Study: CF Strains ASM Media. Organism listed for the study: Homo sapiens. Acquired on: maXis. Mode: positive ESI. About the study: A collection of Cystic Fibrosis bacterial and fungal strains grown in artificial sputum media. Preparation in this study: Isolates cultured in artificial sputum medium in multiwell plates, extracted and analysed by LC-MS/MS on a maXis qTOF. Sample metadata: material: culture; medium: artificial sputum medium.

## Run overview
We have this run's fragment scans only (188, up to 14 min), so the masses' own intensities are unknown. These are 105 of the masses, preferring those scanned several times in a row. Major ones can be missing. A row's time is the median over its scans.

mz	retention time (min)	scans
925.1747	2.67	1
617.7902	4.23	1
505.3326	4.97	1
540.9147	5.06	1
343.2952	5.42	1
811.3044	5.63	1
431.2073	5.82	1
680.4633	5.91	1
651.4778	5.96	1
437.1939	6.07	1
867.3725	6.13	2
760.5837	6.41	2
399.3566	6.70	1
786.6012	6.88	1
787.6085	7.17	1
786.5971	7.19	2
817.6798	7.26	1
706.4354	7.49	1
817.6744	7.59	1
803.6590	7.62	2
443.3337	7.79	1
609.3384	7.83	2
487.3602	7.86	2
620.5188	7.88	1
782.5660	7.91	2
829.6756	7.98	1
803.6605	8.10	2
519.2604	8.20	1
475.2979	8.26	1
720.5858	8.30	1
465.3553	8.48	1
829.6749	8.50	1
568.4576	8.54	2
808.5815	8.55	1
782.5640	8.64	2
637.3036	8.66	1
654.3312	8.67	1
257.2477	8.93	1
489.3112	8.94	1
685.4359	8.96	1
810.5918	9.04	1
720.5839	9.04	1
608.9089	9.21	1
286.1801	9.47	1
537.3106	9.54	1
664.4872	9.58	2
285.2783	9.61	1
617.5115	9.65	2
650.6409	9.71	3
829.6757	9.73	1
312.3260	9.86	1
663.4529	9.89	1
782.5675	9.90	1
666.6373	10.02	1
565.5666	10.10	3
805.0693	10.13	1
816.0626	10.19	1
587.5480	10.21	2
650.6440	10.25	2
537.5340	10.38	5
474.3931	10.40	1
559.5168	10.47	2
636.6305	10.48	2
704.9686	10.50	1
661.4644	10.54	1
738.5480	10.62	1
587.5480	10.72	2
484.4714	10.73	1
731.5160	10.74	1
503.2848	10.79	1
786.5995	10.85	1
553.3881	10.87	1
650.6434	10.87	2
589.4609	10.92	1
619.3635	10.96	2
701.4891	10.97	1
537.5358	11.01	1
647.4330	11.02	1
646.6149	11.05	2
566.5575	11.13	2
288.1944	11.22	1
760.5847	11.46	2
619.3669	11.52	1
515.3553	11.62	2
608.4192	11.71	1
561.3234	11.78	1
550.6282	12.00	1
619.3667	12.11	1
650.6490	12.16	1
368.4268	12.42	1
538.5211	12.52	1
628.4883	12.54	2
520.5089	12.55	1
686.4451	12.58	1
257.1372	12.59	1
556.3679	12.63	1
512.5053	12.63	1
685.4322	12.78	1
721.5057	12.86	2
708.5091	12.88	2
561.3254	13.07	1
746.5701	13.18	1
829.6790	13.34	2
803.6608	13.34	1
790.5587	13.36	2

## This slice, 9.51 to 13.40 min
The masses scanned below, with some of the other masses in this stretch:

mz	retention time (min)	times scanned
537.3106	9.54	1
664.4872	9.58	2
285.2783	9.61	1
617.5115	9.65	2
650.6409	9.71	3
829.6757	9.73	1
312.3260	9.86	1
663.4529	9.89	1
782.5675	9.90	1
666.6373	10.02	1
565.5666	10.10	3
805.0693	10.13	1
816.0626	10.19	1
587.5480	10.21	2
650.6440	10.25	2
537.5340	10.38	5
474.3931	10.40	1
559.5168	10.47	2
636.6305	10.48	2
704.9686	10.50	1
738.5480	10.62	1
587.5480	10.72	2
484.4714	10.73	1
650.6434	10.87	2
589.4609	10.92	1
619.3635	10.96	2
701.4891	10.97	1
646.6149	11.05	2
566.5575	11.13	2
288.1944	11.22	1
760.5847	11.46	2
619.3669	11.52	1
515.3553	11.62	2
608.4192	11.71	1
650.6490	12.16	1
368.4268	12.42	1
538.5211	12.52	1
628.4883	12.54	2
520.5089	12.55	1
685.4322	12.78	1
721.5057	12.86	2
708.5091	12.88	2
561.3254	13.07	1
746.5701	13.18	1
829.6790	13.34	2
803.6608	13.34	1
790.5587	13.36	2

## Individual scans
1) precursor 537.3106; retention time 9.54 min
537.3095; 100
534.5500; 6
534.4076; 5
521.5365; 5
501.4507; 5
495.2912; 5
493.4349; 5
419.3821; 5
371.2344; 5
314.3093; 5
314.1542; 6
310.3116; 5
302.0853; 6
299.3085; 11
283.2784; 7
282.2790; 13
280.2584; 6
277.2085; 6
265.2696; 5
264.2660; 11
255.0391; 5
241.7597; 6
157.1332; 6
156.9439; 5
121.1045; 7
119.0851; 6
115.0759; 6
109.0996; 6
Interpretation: Ion formula probably C33H42N2NaO3+. Another ion of the same compound would help confirm this.

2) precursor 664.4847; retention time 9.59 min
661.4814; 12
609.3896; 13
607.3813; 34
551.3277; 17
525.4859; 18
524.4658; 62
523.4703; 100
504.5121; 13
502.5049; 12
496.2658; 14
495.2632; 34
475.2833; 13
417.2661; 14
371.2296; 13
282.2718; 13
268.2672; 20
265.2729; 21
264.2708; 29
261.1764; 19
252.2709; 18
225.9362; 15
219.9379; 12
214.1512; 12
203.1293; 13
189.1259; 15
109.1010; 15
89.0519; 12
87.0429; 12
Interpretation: Fragments with one fitting formula: 109.1010 C8H13+, 87.0429 C4H7O2+. No confident formula. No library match.

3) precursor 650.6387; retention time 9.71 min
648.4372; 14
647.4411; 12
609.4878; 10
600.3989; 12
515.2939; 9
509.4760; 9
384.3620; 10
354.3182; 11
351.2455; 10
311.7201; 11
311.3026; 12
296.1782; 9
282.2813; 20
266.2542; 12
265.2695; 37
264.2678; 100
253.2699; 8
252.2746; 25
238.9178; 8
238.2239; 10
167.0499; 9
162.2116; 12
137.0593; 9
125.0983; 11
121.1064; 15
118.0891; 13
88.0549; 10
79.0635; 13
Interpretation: The ion is C42H84NO3+. This scan alone may not settle the call. Much of the strong signal is not assigned to this ion.

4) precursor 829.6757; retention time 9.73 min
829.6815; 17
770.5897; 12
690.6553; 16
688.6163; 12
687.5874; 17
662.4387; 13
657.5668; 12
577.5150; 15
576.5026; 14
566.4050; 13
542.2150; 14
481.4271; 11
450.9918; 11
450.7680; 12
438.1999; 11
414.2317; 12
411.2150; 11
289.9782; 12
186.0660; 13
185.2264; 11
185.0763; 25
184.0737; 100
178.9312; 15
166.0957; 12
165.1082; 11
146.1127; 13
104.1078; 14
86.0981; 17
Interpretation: Ion formula probably C47H94N2O7P+. This scan alone may not settle the call.
Fragment ions: m/z 104.1078 C5H14NO+; m/z 184.0737 C5H15NO4P+; m/z 185.2264 C13H29+; m/z 690.6553 C41H89NO4P+; m/z 829.6815 C47H94N2O7P+ precursor

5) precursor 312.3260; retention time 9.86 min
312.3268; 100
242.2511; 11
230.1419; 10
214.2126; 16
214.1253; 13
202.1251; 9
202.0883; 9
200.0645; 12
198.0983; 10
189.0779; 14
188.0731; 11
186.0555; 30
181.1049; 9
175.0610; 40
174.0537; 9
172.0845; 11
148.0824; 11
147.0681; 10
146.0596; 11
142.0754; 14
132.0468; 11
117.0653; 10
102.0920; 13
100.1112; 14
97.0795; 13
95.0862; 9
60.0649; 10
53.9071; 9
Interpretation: Ion formula probably C20H42NO+. This scan alone may not settle the call. Much of the strong signal is not assigned to this ion.

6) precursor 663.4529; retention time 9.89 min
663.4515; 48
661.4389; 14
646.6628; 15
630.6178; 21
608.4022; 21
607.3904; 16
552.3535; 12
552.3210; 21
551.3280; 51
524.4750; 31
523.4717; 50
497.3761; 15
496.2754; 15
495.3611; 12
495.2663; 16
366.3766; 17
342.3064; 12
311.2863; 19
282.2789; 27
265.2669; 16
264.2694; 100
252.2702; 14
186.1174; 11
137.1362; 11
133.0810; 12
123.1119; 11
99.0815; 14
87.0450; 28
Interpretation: The ion is C42H64O4P+. This scan alone may not settle the call. Much of the strong signal is not assigned to this ion.

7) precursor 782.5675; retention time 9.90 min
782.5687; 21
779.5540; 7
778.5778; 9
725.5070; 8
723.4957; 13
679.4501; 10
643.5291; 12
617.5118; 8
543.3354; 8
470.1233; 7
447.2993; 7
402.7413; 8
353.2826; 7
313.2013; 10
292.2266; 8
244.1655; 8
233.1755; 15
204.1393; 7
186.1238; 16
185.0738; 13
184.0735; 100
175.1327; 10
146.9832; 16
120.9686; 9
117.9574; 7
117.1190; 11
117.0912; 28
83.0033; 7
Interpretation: Likely the lipid PC 36:4 (C44H80NO8P, [M+H]+).
Fragment ions: m/z 117.0912 C6H13O2+; m/z 120.9686 C2H2O4P+; m/z 146.9832 C4H4O4P+; m/z 175.1327 C9H19O3+; m/z 184.0735 C5H15NO4P+; m/z 204.1393 C13H18NO+; m/z 233.1755 C12H25O4+; m/z 292.2266 C18H30NO2+; m/z 313.2013 C17H29O5+; m/z 447.2993 C27H44O3P+; m/z 617.5118 C39H69O5+; m/z 643.5291 C41H71O5+; m/z 723.4957 C41H72O8P+ (C3H9N lost); m/z 725.5070 C41H74O8P+ (C3H7N lost); m/z 782.5687 C44H81NO8P+ precursor

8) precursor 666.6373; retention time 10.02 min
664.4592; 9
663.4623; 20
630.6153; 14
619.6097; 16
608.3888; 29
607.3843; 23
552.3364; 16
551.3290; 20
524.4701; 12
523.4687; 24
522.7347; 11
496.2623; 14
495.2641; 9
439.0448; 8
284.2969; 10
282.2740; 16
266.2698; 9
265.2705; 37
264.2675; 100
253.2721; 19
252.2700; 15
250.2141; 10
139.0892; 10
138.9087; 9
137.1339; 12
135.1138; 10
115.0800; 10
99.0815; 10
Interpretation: Likely the lipid Cer 42:1;O3 (C42H83NO4, [M+H]+). Much of the strong signal is not assigned to this ion.

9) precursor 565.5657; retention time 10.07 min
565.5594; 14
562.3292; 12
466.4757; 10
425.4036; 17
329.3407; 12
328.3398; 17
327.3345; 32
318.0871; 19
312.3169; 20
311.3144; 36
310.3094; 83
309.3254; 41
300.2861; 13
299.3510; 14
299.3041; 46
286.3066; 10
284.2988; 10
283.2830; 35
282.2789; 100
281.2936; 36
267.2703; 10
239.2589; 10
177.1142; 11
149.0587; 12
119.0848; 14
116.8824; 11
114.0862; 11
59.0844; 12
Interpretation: Ion formula probably C36H73N2O2+.
Possible structures for C36H72N2O2 [M+H]+ (probability): N-[2-(hexadecanoylamino)ethyl]octadecanamide, CCCCCCCCCCCCCCCCCC(=O)NCCNC(=O)CCCCCCCCCCCCCCC 32%; N-[4-(hexadecanoylamino)butyl]hexadecanamide, CCCCCCCCCCCCCCCC(=O)NCCCCNC(=O)CCCCCCCCCCCCCCC 7%; not listed 61%
Fragment ions: m/z 59.0844 C4H11+; m/z 119.0848 C9H11+; m/z 267.2703 C18H35O+; m/z 281.2936 C18H37N2+; m/z 282.2789 C18H36NO+; m/z 299.3041 C18H39N2O+; m/z 309.3254 C20H41N2+; m/z 310.3094 C20H40NO+; m/z 327.3345 C20H43N2O+; m/z 329.3407 C21H45O2+

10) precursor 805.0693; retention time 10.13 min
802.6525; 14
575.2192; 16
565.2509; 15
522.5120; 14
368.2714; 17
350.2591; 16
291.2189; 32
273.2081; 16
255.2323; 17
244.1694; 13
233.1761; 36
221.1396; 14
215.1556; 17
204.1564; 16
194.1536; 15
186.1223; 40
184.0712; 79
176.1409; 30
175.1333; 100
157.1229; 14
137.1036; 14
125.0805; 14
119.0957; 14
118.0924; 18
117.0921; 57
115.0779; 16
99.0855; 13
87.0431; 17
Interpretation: Fragments with one fitting formula: 117.0921 C6H13O2+, 87.0431 C4H7O2+. No confident formula. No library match.

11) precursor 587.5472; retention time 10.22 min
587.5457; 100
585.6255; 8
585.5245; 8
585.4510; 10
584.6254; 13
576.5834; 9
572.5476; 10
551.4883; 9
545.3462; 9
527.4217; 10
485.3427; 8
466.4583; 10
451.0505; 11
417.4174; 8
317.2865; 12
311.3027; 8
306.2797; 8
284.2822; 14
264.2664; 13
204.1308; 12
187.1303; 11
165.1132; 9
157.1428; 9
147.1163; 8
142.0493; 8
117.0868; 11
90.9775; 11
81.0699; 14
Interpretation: Ion formula probably C36H72N2NaO2+. Another ion of the same compound would help confirm this.

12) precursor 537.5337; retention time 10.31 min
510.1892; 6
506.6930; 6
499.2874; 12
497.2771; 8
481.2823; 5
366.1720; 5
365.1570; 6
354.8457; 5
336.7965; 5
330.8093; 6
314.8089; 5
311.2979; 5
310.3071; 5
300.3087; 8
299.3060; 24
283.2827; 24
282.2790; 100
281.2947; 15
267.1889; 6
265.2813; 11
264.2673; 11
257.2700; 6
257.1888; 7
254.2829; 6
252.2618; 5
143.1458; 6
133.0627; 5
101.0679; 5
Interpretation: Likely formula C34H68N2O2 ([M+H]+, ion C34H69N2O2+). This scan alone may not settle the call.
Possible structures for C34H68N2O2 [M+H]+ (probability): N-[2-(hexadecanoylamino)ethyl]hexadecanamide, CCCCCCCCCCCCCCCC(=O)NCCNC(=O)CCCCCCCCCCCCCCC 15%; 2-hexyl-N-[2-(2-hexyldecanoylamino)ethyl]decanamide, CCCCCCCCC(CCCCCC)C(=O)NCCNC(=O)C(CCCCCC)CCCCCCCC 3%; not listed 82%
Fragment ions: m/z 254.2829 C17H36N+; m/z 264.2673 C18H34N+; m/z 281.2947 C18H37N2+; m/z 282.2790 C18H36NO+; m/z 299.3060 C18H39N2O+

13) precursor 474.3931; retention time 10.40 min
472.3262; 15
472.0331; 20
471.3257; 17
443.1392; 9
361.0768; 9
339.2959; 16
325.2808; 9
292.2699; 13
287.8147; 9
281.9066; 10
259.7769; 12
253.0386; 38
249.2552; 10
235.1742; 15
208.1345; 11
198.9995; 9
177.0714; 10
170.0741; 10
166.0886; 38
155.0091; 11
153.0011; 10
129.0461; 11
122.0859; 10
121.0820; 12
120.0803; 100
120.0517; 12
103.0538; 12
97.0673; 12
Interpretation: Likely formula C30H51NO3 ([M+H]+, ion C30H52NO3+). Much of the strong signal is not assigned to this ion.

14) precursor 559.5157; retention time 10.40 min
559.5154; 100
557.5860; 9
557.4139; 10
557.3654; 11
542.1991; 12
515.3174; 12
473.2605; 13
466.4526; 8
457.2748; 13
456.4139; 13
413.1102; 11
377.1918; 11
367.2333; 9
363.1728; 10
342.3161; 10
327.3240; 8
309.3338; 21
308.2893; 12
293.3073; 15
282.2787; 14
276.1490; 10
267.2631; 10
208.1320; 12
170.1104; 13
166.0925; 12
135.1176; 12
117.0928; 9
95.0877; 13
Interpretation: The ion is C34H68N2NaO2+. Another ion of the same compound would help confirm this.

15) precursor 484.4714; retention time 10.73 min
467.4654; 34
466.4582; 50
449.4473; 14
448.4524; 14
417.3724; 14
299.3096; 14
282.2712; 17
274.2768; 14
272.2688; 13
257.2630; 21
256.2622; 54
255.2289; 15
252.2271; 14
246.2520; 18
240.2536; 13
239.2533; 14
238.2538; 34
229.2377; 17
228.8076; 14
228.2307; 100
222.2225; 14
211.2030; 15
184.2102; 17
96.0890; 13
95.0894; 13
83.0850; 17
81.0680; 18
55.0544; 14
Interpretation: Likely formula C30H61NO3 ([M+H]+, ion C30H62NO3+). Much of the strong signal is not assigned to this ion.

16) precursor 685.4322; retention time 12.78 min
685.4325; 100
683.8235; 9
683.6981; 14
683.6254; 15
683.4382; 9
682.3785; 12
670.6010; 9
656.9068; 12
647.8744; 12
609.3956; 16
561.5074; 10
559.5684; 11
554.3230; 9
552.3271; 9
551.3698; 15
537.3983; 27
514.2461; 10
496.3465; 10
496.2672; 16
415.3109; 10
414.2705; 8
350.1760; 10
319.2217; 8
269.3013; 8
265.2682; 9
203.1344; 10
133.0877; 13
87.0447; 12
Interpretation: Ion formula probably C42H63NaO4P+. Another ion of the same compound would help confirm this.

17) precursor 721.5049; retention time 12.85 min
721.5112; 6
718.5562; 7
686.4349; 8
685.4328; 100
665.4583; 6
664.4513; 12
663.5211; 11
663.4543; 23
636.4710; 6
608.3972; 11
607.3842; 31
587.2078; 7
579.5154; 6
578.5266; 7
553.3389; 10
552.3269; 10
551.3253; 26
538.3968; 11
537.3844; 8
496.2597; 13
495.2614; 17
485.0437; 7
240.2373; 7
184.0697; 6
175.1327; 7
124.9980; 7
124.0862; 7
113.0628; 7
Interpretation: Ion formula probably C44H70N2O4P+. Another ion of the same compound would help confirm this.

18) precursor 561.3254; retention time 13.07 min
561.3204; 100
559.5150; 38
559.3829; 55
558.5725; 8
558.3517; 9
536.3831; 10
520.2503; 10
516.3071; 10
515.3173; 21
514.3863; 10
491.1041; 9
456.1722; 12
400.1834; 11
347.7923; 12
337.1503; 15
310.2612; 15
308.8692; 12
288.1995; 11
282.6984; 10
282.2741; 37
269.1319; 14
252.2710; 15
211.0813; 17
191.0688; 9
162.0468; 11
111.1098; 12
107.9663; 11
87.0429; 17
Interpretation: Precursor loses CH3NO to 516.3071, CH2O2 to 515.3173. Fragments with one fitting formula: 87.0429 C4H7O2+. No confident formula. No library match.

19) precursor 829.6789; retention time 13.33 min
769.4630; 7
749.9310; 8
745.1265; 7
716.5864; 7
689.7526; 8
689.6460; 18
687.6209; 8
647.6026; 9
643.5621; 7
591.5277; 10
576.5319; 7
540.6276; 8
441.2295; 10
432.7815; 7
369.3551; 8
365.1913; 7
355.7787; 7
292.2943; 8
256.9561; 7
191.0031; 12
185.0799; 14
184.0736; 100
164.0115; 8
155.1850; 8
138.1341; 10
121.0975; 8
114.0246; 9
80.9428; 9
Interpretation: Ion formula probably C47H94N2O7P+.
Fragment ions: m/z 121.0975 C4H13N2O2+; m/z 164.0115 C4H7NO4P+; m/z 184.0736 C5H15NO4P+

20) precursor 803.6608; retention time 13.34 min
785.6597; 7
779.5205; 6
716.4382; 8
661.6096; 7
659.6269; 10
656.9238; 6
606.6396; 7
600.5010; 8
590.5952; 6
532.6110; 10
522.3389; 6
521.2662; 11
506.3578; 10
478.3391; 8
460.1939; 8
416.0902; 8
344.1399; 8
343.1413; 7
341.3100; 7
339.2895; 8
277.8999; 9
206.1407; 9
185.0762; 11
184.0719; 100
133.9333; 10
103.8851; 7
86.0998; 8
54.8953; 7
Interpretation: Ion formula probably C45H92N2O7P+.
Fragment ions: m/z 184.0719 C5H15NO4P+; m/z 339.2895 C21H39O3+; m/z 506.3578 C26H53NO6P+; m/z 785.6597 C45H90N2O6P+ (H2O lost)

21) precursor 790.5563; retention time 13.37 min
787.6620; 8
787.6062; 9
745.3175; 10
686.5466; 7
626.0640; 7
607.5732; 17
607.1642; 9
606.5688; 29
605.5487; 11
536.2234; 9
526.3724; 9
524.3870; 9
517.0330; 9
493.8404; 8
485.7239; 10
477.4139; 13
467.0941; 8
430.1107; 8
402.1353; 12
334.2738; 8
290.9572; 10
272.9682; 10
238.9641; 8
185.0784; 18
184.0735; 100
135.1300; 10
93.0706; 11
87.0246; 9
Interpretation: A weak lead: PC 34:2;O2, C42H81NO10P, [M]+.
Fragment ions: m/z 93.0706 C7H9+; m/z 184.0735 C5H15NO4P+; m/z 334.2738 C21H36NO2+; m/z 477.4139 C27H57O6+; m/z 524.3870 C30H55NO4P+; m/z 526.3724 C29H52NO7+; m/z 605.5487 C39H73O4+; m/z 686.5466 C39H77NO6P+

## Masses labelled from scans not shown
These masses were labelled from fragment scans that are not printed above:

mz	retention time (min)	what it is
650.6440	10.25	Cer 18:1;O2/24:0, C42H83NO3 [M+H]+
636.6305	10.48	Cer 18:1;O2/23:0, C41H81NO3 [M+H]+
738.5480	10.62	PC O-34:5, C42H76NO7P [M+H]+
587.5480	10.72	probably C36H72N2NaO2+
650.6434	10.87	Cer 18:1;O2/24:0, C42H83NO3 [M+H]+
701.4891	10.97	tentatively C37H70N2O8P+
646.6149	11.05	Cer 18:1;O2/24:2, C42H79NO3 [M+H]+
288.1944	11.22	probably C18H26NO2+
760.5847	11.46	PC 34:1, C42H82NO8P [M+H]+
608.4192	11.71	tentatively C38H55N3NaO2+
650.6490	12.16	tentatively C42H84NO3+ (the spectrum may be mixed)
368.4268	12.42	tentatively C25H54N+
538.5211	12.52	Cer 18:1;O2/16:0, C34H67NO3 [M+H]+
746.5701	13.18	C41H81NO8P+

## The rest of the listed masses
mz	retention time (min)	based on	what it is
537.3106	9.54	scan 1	tentatively C33H42N2NaO3+
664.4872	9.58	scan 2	unassigned
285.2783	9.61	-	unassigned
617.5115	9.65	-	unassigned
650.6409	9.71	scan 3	probably C42H84NO3+ (the spectrum may be mixed)
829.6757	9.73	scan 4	tentatively C47H94N2O7P+
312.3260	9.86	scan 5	tentatively C20H42NO+ (the spectrum may be mixed)
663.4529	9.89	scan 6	probably C42H64O4P+ (the spectrum may be mixed)
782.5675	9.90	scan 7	likely PC 36:4, C44H80NO8P [M+H]+
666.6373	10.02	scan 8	likely Cer 42:1;O3, C42H83NO4 [M+H]+ (the spectrum may be mixed)
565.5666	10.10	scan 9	tentatively C36H73N2O2+
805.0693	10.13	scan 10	unassigned
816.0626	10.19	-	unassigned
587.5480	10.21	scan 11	tentatively C36H72N2NaO2+
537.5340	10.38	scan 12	probably C34H68N2O2 [M+H]+
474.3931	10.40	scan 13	probably C30H51NO3 [M+H]+ (the spectrum may be mixed)
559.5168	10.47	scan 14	probably C34H68N2NaO2+
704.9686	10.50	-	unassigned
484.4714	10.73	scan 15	probably C30H61NO3 [M+H]+ (the spectrum may be mixed)
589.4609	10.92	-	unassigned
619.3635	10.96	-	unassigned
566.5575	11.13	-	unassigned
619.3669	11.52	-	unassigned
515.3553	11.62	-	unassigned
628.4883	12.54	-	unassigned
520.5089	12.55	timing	probably [M+H-H2O]+ of the molecule that gives 538.5211 (Cer 18:1;O2/16:0)
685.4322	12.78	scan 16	tentatively C42H63NaO4P+
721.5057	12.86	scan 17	tentatively C44H70N2O4P+
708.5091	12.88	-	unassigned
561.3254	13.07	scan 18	unassigned
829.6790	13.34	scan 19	tentatively C47H94N2O7P+
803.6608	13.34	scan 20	tentatively C45H92N2O7P+
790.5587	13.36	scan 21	tentatively PC 34:2;O2, C42H81NO10P [M]+

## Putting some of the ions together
- At 12.52 min, 2 masses probably come from one molecule, Cer 18:1;O2/16:0 (C34H67NO3): 538.5211 [M+H]+ and 520.5089 [M+H-H2O]+.